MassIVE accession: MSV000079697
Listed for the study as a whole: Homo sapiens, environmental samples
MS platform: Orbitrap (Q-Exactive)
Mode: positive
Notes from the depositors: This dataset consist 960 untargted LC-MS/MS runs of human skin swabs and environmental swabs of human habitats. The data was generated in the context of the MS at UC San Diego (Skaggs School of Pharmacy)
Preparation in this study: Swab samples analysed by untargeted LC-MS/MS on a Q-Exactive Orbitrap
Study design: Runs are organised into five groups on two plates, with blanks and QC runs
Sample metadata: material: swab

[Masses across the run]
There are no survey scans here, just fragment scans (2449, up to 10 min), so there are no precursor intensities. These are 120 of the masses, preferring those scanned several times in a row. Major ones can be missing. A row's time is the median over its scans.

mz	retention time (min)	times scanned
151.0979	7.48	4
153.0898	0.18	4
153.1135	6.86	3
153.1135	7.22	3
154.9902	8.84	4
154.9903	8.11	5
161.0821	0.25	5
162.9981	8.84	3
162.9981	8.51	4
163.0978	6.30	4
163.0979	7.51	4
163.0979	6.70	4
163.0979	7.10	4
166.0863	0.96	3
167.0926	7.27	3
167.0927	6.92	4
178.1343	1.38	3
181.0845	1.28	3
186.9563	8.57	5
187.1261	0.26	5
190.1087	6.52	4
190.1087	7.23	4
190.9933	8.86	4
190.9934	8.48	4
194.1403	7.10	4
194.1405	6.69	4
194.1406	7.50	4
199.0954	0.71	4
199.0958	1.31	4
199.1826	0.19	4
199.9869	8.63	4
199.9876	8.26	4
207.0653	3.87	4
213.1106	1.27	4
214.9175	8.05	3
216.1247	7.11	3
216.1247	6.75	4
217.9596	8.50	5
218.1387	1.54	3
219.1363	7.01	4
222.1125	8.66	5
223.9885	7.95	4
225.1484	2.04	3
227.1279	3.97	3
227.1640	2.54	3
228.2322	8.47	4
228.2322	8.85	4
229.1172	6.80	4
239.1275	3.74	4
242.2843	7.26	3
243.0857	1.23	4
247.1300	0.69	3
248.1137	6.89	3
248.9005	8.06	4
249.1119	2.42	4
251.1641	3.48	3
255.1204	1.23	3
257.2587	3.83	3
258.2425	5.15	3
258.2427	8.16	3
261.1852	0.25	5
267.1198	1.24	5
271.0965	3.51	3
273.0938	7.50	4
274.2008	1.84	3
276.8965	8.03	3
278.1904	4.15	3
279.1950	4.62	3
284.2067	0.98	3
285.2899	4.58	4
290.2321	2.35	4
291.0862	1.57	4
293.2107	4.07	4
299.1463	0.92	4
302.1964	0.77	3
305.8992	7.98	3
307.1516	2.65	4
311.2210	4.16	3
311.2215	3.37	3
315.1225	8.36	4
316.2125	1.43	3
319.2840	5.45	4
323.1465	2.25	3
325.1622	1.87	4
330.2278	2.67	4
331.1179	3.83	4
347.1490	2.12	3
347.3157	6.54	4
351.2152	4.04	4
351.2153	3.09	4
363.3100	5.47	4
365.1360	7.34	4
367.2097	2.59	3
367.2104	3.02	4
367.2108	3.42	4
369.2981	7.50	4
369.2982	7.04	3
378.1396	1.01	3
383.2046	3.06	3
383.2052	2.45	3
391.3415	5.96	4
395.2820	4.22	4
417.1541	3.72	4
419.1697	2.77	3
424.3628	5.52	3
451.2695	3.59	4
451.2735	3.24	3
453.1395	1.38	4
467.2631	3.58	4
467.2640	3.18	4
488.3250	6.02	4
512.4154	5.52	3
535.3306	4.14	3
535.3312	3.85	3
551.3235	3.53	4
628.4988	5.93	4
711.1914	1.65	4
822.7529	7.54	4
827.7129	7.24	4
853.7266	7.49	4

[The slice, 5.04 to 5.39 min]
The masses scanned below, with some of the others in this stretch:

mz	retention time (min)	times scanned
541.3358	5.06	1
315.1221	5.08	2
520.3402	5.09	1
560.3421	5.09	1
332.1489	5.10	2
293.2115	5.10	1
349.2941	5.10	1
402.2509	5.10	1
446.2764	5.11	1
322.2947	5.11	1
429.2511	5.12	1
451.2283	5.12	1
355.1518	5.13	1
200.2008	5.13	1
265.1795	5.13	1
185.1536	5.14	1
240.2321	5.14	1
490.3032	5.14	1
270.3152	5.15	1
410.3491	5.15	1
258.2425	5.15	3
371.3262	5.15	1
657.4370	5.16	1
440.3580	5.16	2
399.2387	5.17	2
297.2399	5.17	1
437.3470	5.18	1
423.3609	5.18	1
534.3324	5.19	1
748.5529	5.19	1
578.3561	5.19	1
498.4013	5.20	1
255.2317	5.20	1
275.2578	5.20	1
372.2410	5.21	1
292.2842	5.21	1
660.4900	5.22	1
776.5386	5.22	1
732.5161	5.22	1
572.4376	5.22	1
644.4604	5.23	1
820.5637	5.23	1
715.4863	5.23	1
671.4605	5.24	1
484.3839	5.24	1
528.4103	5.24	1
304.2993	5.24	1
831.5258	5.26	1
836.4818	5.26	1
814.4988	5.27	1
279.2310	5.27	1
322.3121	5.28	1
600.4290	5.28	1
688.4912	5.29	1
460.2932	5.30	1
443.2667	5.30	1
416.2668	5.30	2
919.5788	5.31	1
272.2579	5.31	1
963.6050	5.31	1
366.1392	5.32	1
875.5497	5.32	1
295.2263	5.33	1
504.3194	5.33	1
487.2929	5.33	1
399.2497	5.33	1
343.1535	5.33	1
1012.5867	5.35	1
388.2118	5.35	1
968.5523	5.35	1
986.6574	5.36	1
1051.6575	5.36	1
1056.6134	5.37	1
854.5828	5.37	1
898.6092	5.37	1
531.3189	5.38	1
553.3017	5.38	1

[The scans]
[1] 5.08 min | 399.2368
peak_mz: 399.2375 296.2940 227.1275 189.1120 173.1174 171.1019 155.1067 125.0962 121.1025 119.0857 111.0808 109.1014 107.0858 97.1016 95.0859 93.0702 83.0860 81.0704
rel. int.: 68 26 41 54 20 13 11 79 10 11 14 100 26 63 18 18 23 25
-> Composition C21H35O7+; not identified further. May be an in-source fragment. Estimated probability 0.94.
Peaks: 81.0704 C6H9+; 83.0860 C6H11+; 93.0702 C7H9+; 95.0859 C7H11+; 97.1016 C7H13+; 107.0858 C8H11+; 109.1014 C8H13+; 111.0808 C7H11O+; 119.0857 C9H11+; 125.0962 C8H13O+; 155.1067 C9H15O2+; 171.1019 C9H15O3+; 173.1174 C9H17O3+; 189.1120 C9H17O4+; 227.1275 C12H19O4+; 399.2375 C21H35O7+ (precursor)

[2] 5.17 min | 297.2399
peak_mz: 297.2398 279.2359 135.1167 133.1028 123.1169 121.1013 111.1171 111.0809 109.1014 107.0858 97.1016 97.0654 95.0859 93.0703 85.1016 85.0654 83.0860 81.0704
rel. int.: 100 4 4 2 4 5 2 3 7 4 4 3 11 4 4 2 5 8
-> Tentatively 2-(2-dodecoxyethoxy)ethanol, CCCCCCCCCCCCOCCOCCO or a related isomer (C16H34O3, [M+Na]+). Estimated probability 0.68. Likely class: Organooxygen compounds. This ion alone may not settle the call.
Peaks: 81.0704 C6H9+; 83.0860 C6H11+; 85.0654 C5H9O+; 85.1016 C6H13+; 93.0703 C7H9+; 95.0859 C7H11+; 97.0654 C6H9O+; 97.1016 C7H13+; 107.0858 C8H11+; 109.1014 C8H13+; 111.0809 C7H11O+; 111.1171 C8H15+; 121.1013 C9H13+; 123.1169 C9H15+; 135.1167 C10H15+; 297.2398 C16H34NaO3+ (precursor)

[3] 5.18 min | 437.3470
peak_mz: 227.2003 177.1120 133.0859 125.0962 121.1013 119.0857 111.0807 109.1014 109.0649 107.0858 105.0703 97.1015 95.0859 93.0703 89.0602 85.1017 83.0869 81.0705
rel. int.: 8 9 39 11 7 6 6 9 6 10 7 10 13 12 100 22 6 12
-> C23H49O7+; most likely C23H48O7 as [M+H]+. No structure assigned. Estimated probability 0.71.
Chance of each structure for C23H48O7 [M+H]+: CCCCCCCCCCCOCCOCCOCCOCCOCCOCCO (49%); none of these (51%)
Peaks: 81.0705 C6H9+; 85.1017 C6H13+; 89.0602 C4H9O2+; 93.0703 C7H9+; 95.0859 C7H11+; 97.1015 C7H13+; 105.0703 C8H9+; 107.0858 C8H11+; 109.0649 C7H9O+; 109.1014 C8H13+; 111.0807 C7H11O+; 119.0857 C9H11+; 121.1013 C9H13+; 125.0962 C8H13O+; 133.0859 C6H13O3+; 177.1120 C8H17O4+; 227.2003 C14H27O2+

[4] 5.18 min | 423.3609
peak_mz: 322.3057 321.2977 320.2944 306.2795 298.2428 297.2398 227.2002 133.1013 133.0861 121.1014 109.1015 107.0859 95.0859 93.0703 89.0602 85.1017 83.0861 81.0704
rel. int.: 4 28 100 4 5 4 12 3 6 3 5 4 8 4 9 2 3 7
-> Low-mass fragments fit 133.0861 C6H13O3+, 109.1015 C8H13+, 95.0859 C7H11+, 89.0602 C4H9O2+, 81.0704 C6H9+.

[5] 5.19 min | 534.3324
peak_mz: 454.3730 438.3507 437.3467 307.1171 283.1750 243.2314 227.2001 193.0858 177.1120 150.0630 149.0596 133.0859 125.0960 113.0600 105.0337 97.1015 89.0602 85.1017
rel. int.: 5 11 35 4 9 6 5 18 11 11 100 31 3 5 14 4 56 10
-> Best ion formula, uncertain: C23H52NO10S+. A better scan would help confirm this. Estimated probability 0.60.
Chance of each structure for C23H48O10S [M+NH4]+: CCCCCCCCCCCOCCOCCOCCOCCOCCOCCOS(=O)(=O)O (in silico) (10%); none of these (90%)
Peaks: 85.1017 C6H13+; 89.0602 C4H9O2+; 105.0337 C7H5O+; 113.0600 C6H9O2+; 133.0859 C6H13O3+; 149.0596 C9H9O2+; 177.1120 C8H17O4+; 193.0858 C11H13O3+; 227.2001 C14H27O2+; 243.2314 C15H31O2+; 283.1750 C12H27O7+; 437.3467 C23H49O7+ (loss of H3NO3S)

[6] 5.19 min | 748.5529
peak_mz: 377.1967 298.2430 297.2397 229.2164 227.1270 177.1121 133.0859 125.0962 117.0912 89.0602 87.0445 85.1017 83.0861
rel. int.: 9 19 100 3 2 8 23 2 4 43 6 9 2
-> Low-mass fragments fit 133.0859 C6H13O3+, 89.0602 C4H9O2+, 87.0445 C4H7O2+, 85.1017 C6H13+.

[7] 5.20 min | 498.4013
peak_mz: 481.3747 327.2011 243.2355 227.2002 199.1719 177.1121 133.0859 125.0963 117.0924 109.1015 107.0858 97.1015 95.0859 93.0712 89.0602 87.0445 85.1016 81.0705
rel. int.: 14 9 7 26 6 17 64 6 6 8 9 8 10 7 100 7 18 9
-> Tentatively CCCCCCCCCCCOCCOCCOCCOCCOCCOCCOCCO or a related isomer (C25H52O8, [M+NH4]+). Estimated probability 0.52.
Peaks: 81.0705 C6H9+; 85.1016 C6H13+; 87.0445 C4H7O2+; 89.0602 C4H9O2+; 95.0859 C7H11+; 97.1015 C7H13+; 107.0858 C8H11+; 109.1015 C8H13+; 125.0963 C8H13O+; 133.0859 C6H13O3+; 177.1121 C8H17O4+; 227.2002 C14H27O2+; 327.2011 C14H31O8+; 481.3747 C25H53O8+ (loss of NH3)

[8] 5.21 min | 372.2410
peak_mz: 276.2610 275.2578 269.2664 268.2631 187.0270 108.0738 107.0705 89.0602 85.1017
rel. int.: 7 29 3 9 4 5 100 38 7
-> Likely 2-(2-dodecoxyethoxy)ethyl hydrogen sulfate, CCCCCCCCCCCCOCCOCCOS(=O)(=O)O or a close isomer (C16H34O6S, [M+NH4]+). Estimated probability 0.75. Likely class: Organic sulfuric acids and derivatives.
Peaks: 85.1017 C6H13+; 89.0602 C4H9O2+; 107.0705 C4H11O3+; 275.2578 C16H35O3+ (loss of H3NO3S)

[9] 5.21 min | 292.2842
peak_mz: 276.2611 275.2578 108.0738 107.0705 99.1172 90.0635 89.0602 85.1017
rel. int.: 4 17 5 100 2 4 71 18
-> Appears at about the same time as scan 2, and the two masses fit one molecule, C16H34O3, as [M+Na]+ there and [M+NH4]+ here. Tentatively 2-(2-dodecoxyethoxy)ethanol, CCCCCCCCCCCCOCCOCCO or a related isomer (C16H34O3, [M+NH4]+). Estimated probability 0.54. Likely class: Organooxygen compounds.
Peaks: 85.1017 C6H13+; 107.0705 C4H11O3+; 275.2578 C16H35O3+ (loss of NH3)

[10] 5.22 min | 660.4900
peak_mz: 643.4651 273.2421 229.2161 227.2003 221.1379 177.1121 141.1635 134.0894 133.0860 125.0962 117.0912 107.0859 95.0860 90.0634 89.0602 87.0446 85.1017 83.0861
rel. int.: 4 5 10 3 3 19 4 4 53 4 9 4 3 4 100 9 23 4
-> Tentatively CCCCCCCCCCOCCOCCOCCOCCOCCOCCOCCOCCOCCOCCOCCO or a related isomer (C32H66O12, [M+NH4]+). Estimated probability 0.57. Likely class: Organooxygen compounds.
Peaks: 83.0861 C6H11+; 85.1017 C6H13+; 87.0446 C4H7O2+; 89.0602 C4H9O2+; 117.0912 C6H13O2+; 133.0860 C6H13O3+; 177.1121 C8H17O4+; 229.2161 C14H29O2+; 273.2421 C16H33O3+

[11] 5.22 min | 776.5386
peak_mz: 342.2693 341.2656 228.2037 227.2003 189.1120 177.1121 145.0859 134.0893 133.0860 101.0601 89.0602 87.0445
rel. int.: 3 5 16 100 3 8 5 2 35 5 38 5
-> Best ion formula, uncertain: C37H78NO15+. Estimated probability 0.66.
Chance of each structure for C37H74O15 [M+NH4]+: CCCCCCCCCCCC(=O)OCCOCCOCCOCCOCC(O)COCCOCCOCCOCCOCCOCCOCCO (in silico) (5%); CCCCCCCCCCCC(=O)OCCOCCOCCOCCOCCOCCOCCOCC(O)COCCOCCOCCOCCO (in silico) (3%); CCCCCCCCCCCC(=O)OCCOCCOCCOCCOCCOCCOCCOCCOCCOCCOCCOCC(O)CO (in silico) (3%); none of these (89%)
Peaks: 87.0445 C4H7O2+; 89.0602 C4H9O2+; 101.0601 C5H9O2+; 133.0860 C6H13O3+; 145.0859 C7H13O3+; 177.1121 C8H17O4+; 227.2003 C14H27O2+

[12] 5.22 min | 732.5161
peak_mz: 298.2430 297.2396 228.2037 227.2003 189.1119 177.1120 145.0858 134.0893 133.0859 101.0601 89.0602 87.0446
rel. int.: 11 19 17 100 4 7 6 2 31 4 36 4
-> Low-mass fragments fit 145.0858 C7H13O3+, 133.0859 C6H13O3+, 89.0602 C4H9O2+.

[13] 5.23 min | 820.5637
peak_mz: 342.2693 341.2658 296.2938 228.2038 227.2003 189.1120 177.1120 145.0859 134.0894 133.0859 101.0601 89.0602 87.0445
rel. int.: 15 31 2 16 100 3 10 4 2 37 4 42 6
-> Low-mass fragments fit 133.0859 C6H13O3+, 89.0602 C4H9O2+, 87.0445 C4H7O2+.

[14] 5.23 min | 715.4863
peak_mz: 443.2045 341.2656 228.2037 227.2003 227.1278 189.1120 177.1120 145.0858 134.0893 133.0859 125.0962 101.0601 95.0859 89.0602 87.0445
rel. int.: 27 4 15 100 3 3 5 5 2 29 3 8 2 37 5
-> Low-mass fragments fit 133.0859 C6H13O3+, 101.0601 C5H9O2+, 89.0602 C4H9O2+, 87.0445 C4H7O2+. Ranked ion formulas (unconfirmed): C39H68N2NaO8+ 0.14.

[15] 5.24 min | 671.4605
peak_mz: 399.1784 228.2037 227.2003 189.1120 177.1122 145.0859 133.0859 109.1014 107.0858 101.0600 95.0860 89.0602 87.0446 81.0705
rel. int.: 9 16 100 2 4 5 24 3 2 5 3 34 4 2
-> Best ion formula, uncertain: C33H67O13+. Estimated probability 0.50.
Peaks: 89.0602 C4H9O2+; 101.0600 C5H9O2+; 133.0859 C6H13O3+; 145.0859 C7H13O3+; 177.1122 C8H17O4+; 227.2003 C14H27O2+

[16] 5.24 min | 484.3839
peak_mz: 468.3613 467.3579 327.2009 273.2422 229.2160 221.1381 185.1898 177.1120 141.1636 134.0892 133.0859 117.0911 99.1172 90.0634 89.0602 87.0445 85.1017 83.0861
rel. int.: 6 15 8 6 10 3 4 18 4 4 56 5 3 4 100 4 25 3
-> Tentatively CCCCCCCCCCOCCOCCOCCOCCOCCOCCOCCO or a related isomer (C24H50O8, [M+NH4]+). Estimated probability 0.51.
Peaks: 85.1017 C6H13+; 87.0445 C4H7O2+; 89.0602 C4H9O2+; 117.0911 C6H13O2+; 133.0859 C6H13O3+; 177.1120 C8H17O4+; 185.1898 C12H25O+; 229.2160 C14H29O2+; 327.2009 C14H31O8+; 467.3579 C24H51O8+ (loss of NH3)

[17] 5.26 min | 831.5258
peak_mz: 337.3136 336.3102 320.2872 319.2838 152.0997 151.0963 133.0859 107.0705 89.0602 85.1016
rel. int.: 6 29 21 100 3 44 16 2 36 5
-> Low-mass fragments fit 133.0859 C6H13O3+, 89.0602 C4H9O2+.

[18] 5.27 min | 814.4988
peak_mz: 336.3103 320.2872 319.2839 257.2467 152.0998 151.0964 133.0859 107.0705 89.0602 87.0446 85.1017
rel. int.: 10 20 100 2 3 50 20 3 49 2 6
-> C36H80NO14S2+; most likely C18H38O7S as [2M+NH4]+. No structure assigned. Estimated probability 0.83. Likely class: Organic sulfuric acids and derivatives. This ion alone may not settle the call.
Peaks: 85.1017 C6H13+; 89.0602 C4H9O2+; 133.0859 C6H13O3+; 151.0964 C6H15O4+; 319.2839 C18H39O4+

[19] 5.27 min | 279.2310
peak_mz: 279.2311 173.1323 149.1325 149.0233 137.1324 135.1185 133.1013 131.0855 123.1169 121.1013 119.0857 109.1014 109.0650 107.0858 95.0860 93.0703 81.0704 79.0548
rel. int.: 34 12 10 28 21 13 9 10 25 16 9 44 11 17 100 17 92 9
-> Probably FA 18:3, C18H30O2, as [M+H]+. Estimated probability 0.82.
Peaks: 79.0548 C6H7+; 81.0704 C6H9+; 93.0703 C7H9+; 95.0860 C7H11+; 107.0858 C8H11+; 109.0650 C7H9O+; 109.1014 C8H13+; 119.0857 C9H11+; 121.1013 C9H13+; 123.1169 C9H15+; 131.0855 C10H11+; 133.1013 C10H13+; 137.1324 C10H17+; 149.1325 C11H17+; 279.2311 C18H31O2+ (precursor)

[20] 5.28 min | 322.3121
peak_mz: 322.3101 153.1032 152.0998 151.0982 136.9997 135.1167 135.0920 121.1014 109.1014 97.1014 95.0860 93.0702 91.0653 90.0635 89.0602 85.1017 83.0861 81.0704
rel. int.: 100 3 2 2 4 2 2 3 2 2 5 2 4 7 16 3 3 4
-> Low-mass fragments fit 135.1167 C10H15+, 121.1014 C9H13+, 109.1014 C8H13+, 97.1014 C7H13+, 95.0860 C7H11+, 93.0702 C7H9+, 89.0602 C4H9O2+, 85.1017 C6H13+, 83.0861 C6H11+, 81.0704 C6H9+.

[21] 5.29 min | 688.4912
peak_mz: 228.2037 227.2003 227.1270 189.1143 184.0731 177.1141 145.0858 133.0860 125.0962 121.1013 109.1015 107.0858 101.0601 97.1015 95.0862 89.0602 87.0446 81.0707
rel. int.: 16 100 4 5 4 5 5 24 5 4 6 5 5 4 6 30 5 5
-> Ranked ion formulas (unconfirmed): C37H71NO8P+ 0.83. Top candidate: [M+H]+ of C37H70NO8P. Assuming C37H71NO8P+: fragment formulas: 227.2003 C14H27O2+, 227.1270 C12H19O4+, 184.0731 C5H15NO4P+, 145.0858 C7H13O3+, 125.0962 C8H13O+, 109.1015 C8H13+, 107.0858 C8H11+, 101.0601 C5H9O2+, 95.0862 C7H11+, 87.0446 C4H7O2+, 81.0707 C6H9+.

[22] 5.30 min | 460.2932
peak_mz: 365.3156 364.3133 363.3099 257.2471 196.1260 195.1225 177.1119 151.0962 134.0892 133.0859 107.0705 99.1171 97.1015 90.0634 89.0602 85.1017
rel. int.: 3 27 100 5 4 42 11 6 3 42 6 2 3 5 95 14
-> Likely CCCCCCCCCCCCOCCOCCOCCOCCOS(=O)(=O)O or a close isomer (C20H42O8S, [M+NH4]+). Estimated probability 0.75. Likely class: Organic sulfuric acids and derivatives.
Peaks: 85.1017 C6H13+; 89.0602 C4H9O2+; 107.0705 C4H11O3+; 133.0859 C6H13O3+; 151.0962 C6H15O4+; 177.1119 C8H17O4+; 195.1225 C8H19O5+; 257.2471 C16H33O2+; 363.3099 C20H43O5+ (loss of H3NO3S)

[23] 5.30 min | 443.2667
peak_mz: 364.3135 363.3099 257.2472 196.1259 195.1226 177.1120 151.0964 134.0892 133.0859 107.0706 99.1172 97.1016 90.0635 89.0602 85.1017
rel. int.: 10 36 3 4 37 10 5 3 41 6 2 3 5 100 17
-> Elutes with scan 22, and the two masses fit one molecule, C20H42O8S, as [M+NH4]+ there and [M+H]+ here. Likely CCCCCCCCCCCCOCCOCCOCCOCCOS(=O)(=O)O or a close isomer (C20H42O8S, [M+H]+). Estimated probability 0.73. Likely class: Organic sulfuric acids and derivatives.
Peaks: 85.1017 C6H13+; 89.0602 C4H9O2+; 107.0706 C4H11O3+; 133.0859 C6H13O3+; 151.0964 C6H15O4+; 177.1120 C8H17O4+; 195.1226 C8H19O5+; 363.3099 C20H43O5+ (loss of SO3)

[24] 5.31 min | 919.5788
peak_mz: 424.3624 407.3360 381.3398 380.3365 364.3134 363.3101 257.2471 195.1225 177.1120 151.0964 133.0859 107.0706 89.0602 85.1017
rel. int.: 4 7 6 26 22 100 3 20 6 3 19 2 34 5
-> Low-mass fragments fit 133.0859 C6H13O3+, 89.0602 C4H9O2+.

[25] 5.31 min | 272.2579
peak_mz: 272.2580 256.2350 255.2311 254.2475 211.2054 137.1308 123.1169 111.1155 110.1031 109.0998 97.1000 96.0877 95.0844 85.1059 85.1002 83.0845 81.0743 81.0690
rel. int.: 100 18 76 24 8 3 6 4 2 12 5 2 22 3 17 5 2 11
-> Best ion formula, uncertain: C16H34NO2+. A better scan would help confirm this. Estimated probability 0.77.
Peaks: 81.0690 C6H9+; 123.1169 C9H15+; 211.2054 C14H27O+ (loss of C2H7NO); 254.2475 C16H32NO+ (loss of H2O); 255.2311 C16H31O2+ (loss of NH3); 272.2580 C16H34NO2+ (precursor)

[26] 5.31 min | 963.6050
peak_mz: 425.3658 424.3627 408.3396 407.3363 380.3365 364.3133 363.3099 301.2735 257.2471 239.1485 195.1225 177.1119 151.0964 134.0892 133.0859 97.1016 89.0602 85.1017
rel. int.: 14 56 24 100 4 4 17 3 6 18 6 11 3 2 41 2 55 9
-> Low-mass fragments fit 133.0859 C6H13O3+, 89.0602 C4H9O2+, 85.1017 C6H13+.

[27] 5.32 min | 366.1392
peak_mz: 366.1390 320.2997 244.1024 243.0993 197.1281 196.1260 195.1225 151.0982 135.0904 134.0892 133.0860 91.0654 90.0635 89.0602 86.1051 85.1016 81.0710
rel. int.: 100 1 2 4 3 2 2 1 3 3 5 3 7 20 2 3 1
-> Best ion formula, uncertain: C20H22NaO5+. What was isolated is the M+1 isotope of that ion. Estimated probability 0.71.

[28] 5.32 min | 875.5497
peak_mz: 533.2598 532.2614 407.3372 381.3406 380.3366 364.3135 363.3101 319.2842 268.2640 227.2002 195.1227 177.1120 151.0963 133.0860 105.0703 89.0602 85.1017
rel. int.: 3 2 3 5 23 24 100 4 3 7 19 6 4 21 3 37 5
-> Low-mass fragments fit 133.0860 C6H13O3+, 89.0602 C4H9O2+.

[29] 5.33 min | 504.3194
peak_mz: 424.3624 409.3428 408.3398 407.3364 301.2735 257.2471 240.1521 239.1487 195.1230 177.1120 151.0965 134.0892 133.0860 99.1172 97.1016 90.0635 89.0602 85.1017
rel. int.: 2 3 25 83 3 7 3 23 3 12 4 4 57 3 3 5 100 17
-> Likely C12-alkyl-5-ethoxy-sulfate, CCCCCCCCCCCCOCCOCCOCCOCCOCCOS(=O)(=O)O or a close isomer (C22H46O9S, [M+NH4]+). Estimated probability 0.74.
Peaks: 85.1017 C6H13+; 89.0602 C4H9O2+; 133.0860 C6H13O3+; 151.0965 C6H15O4+; 177.1120 C8H17O4+; 239.1487 C10H23O6+; 257.2471 C16H33O2+; 407.3364 C22H47O6+ (loss of H3NO3S)

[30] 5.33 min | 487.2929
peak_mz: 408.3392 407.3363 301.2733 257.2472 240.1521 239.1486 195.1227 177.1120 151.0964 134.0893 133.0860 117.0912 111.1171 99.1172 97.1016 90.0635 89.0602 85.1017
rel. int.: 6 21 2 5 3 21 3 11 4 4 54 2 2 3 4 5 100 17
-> Appears at about the same time as scan 29, and together they fit one molecule, C22H46O9S, as [M+NH4]+ there and [M+H]+ here. Tentatively C12-alkyl-5-ethoxy-sulfate, CCCCCCCCCCCCOCCOCCOCCOCCOCCOS(=O)(=O)O or a related isomer (C22H46O9S, [M+H]+). Estimated probability 0.62.
Peaks: 85.1017 C6H13+; 89.0602 C4H9O2+; 133.0860 C6H13O3+; 151.0964 C6H15O4+; 177.1120 C8H17O4+; 239.1486 C10H23O6+; 257.2472 C16H33O2+; 407.3363 C22H47O6+ (loss of SO3)

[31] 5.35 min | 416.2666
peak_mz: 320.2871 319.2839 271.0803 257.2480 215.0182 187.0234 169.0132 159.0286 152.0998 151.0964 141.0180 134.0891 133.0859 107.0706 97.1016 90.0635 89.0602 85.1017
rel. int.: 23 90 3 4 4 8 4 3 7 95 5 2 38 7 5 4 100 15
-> Appears at about the same time as scan 18, and the two masses fit one molecule, C18H38O7S, as [2M+NH4]+ there and [M+NH4]+ here. Likely 2-[2-(2-dodecoxyethoxy)ethoxy]ethyl hydrogen sulfate, CCCCCCCCCCCCOCCOCCOCCOS(=O)(=O)O or a close isomer (C18H38O7S, [M+NH4]+). Estimated probability 0.70. Likely class: Organic sulfuric acids and derivatives.
Peaks: 85.1017 C6H13+; 89.0602 C4H9O2+; 97.1016 C7H13+; 107.0706 C4H11O3+; 133.0859 C6H13O3+; 141.0180 C6H5O4+; 151.0964 C6H15O4+; 319.2839 C18H39O4+ (loss of H3NO3S)

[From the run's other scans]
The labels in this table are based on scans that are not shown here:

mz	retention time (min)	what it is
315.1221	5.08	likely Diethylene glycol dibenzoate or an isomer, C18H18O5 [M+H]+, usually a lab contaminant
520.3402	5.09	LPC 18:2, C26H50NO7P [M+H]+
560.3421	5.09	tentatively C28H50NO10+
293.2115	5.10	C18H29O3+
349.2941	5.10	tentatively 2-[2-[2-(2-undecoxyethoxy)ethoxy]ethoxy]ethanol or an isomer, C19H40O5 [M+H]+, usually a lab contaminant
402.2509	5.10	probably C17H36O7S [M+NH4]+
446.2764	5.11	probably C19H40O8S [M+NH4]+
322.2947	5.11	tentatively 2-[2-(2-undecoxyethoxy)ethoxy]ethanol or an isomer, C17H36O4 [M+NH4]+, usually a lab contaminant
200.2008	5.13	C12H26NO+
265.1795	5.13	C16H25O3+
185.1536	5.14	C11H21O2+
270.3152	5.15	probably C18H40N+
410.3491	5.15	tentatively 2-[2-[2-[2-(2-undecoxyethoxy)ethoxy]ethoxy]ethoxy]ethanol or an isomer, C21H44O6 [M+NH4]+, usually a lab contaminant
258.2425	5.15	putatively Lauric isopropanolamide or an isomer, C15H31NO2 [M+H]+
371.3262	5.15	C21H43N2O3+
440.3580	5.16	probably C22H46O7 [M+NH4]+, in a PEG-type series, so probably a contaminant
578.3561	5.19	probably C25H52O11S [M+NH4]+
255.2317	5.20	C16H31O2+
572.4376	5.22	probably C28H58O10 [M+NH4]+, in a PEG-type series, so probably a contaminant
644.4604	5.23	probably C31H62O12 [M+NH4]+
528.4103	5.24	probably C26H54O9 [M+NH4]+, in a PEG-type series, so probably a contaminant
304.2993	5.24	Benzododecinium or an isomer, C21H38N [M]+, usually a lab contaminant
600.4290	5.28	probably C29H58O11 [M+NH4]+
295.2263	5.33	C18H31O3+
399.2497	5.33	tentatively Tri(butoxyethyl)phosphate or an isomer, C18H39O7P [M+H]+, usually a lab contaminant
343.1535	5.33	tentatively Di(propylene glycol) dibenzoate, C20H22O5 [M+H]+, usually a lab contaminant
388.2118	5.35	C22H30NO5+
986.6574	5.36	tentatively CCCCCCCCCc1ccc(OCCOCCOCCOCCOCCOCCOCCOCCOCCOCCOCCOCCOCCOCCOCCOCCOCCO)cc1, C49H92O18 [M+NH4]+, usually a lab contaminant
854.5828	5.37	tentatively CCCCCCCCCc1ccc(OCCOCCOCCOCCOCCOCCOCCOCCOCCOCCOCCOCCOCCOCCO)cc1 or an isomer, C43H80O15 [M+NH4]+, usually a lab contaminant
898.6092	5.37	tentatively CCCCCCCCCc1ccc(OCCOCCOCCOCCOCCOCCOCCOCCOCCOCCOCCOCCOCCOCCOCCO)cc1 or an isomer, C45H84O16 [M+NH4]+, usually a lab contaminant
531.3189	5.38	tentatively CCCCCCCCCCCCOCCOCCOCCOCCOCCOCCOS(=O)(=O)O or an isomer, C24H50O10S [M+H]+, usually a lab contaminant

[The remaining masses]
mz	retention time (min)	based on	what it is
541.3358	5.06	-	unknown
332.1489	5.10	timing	probably [M+NH4]+ of the molecule that gives 315.1221 (likely Diethylene glycol dibenzoate or an isomer), usually a lab contaminant
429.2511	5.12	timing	probably [M+H]+ of the molecule that gives 446.2764 (C19H40O8S)
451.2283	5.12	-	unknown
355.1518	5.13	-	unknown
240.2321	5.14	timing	probably [M+H-H2O]+ of the molecule that gives 258.2425 (putatively Lauric isopropanolamide or an isomer)
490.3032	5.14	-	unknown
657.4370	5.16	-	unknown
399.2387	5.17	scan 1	C21H35O7+
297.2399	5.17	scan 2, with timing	probably [M+Na]+ of the molecule that gives 292.2842 (tentatively 2-(2-dodecoxyethoxy)ethanol or an isomer), usually a lab contaminant
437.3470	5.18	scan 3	probably C23H48O7 [M+H]+
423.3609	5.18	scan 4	unknown
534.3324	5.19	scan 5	tentatively C23H52NO10S+
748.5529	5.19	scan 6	unknown
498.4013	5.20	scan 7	tentatively CCCCCCCCCCCOCCOCCOCCOCCOCCOCCOCCO or an isomer, C25H52O8 [M+NH4]+, usually a lab contaminant
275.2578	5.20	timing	probably [M+H]+ of the molecule that gives 292.2842 (tentatively 2-(2-dodecoxyethoxy)ethanol or an isomer), usually a lab contaminant
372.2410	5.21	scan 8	likely 2-(2-dodecoxyethoxy)ethyl hydrogen sulfate or an isomer, C16H34O6S [M+NH4]+, usually a lab contaminant
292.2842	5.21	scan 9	tentatively 2-(2-dodecoxyethoxy)ethanol or an isomer, C16H34O3 [M+NH4]+, usually a lab contaminant
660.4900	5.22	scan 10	tentatively CCCCCCCCCCOCCOCCOCCOCCOCCOCCOCCOCCOCCOCCOCCO or an isomer, C32H66O12 [M+NH4]+, usually a lab contaminant
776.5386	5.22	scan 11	tentatively C37H78NO15+
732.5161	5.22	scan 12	unknown
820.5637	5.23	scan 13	unknown
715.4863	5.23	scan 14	unknown
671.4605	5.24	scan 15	tentatively C33H67O13+
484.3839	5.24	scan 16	tentatively CCCCCCCCCCOCCOCCOCCOCCOCCOCCOCCO or an isomer, C24H50O8 [M+NH4]+, usually a lab contaminant
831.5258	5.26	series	likely an ethoxylated polymer, in a series 44.026 Da apart in neutral mass
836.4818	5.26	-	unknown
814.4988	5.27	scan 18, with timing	probably [2M+NH4]+ of the molecule that gives 416.2668 (C18H38O7S), usually a lab contaminant
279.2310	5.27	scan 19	likely FA 18:3, C18H30O2 [M+H]+
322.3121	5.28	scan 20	unknown
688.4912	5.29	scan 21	unknown
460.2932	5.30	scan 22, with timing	probably [M+NH4]+ of the molecule that gives 443.2667 (likely CCCCCCCCCCCCOCCOCCOCCOCCOS(=O)(=O)O or an isomer), usually a lab contaminant
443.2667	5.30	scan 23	likely CCCCCCCCCCCCOCCOCCOCCOCCOS(=O)(=O)O or an isomer, C20H42O8S [M+H]+, usually a lab contaminant
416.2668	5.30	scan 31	likely 2-[2-(2-dodecoxyethoxy)ethoxy]ethyl hydrogen sulfate or an isomer, C18H38O7S [M+NH4]+, usually a lab contaminant
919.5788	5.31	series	likely an ethoxylated polymer, in a series 44.026 Da apart in neutral mass
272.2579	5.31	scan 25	tentatively C16H34NO2+
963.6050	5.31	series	likely an ethoxylated polymer, in a series 44.026 Da apart in neutral mass
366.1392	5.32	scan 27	perhaps an isotope peak of C20H22NaO5+
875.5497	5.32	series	likely an ethoxylated polymer, in a series 44.026 Da apart in neutral mass
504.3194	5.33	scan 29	likely C12-alkyl-5-ethoxy-sulfate or an isomer, C22H46O9S [M+NH4]+, usually a lab contaminant
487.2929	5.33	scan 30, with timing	probably [M+H]+ of the molecule that gives 504.3194 (likely C12-alkyl-5-ethoxy-sulfate or an isomer), usually a lab contaminant
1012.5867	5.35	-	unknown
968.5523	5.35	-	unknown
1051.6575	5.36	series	likely an ethoxylated polymer, in a series 44.026 Da apart in neutral mass
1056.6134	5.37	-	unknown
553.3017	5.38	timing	probably [M+Na]+ of the molecule that gives 531.3189 (tentatively CCCCCCCCCCCCOCCOCCOCCOCCOCCOCCOS(=O)(=O)O or an isomer), usually a lab contaminant

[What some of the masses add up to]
- At 5.08 min, 2 masses probably come from one molecule, likely Diethylene glycol dibenzoate or an isomer (C18H18O5), usually a lab contaminant: 315.1221 [M+H]+ and 332.1489 [M+NH4]+.
- At 5.11 min, 2 masses probably come from one molecule, C19H40O8S: 446.2764 [M+NH4]+ and 429.2511 [M+H]+.
- At 5.15 min, 2 masses probably come from one molecule, putatively Lauric isopropanolamide or an isomer (C15H31NO2): 258.2425 [M+H]+ and 240.2321 [M+H-H2O]+.
- At 5.21 min, 3 masses probably come from one molecule, tentatively 2-(2-dodecoxyethoxy)ethanol or an isomer (C16H34O3), usually a lab contaminant: 292.2842 [M+NH4]+, 275.2578 [M+H]+ and 297.2399 [M+Na]+.
- At 5.30 min, 2 masses probably come from one molecule, likely CCCCCCCCCCCCOCCOCCOCCOCCOS(=O)(=O)O or an isomer (C20H42O8S), usually a lab contaminant: 443.2667 [M+H]+ and 460.2932 [M+NH4]+.
- At 5.30 min, 2 masses probably come from one molecule, likely 2-[2-(2-dodecoxyethoxy)ethoxy]ethyl hydrogen sulfate or an isomer (C18H38O7S), usually a lab contaminant: 416.2668 [M+NH4]+ and 814.4988 [2M+NH4]+.
- At 5.33 min, 2 masses probably come from one molecule, likely C12-alkyl-5-ethoxy-sulfate or an isomer (C22H46O9S), usually a lab contaminant: 504.3194 [M+NH4]+ and 487.2929 [M+H]+.
- At 5.38 min, 2 masses probably come from one molecule, tentatively CCCCCCCCCCCCOCCOCCOCCOCCOCCOCCOS(=O)(=O)O or an isomer (C24H50O10S), usually a lab contaminant: 531.3189 [M+H]+ and 553.3017 [M+Na]+.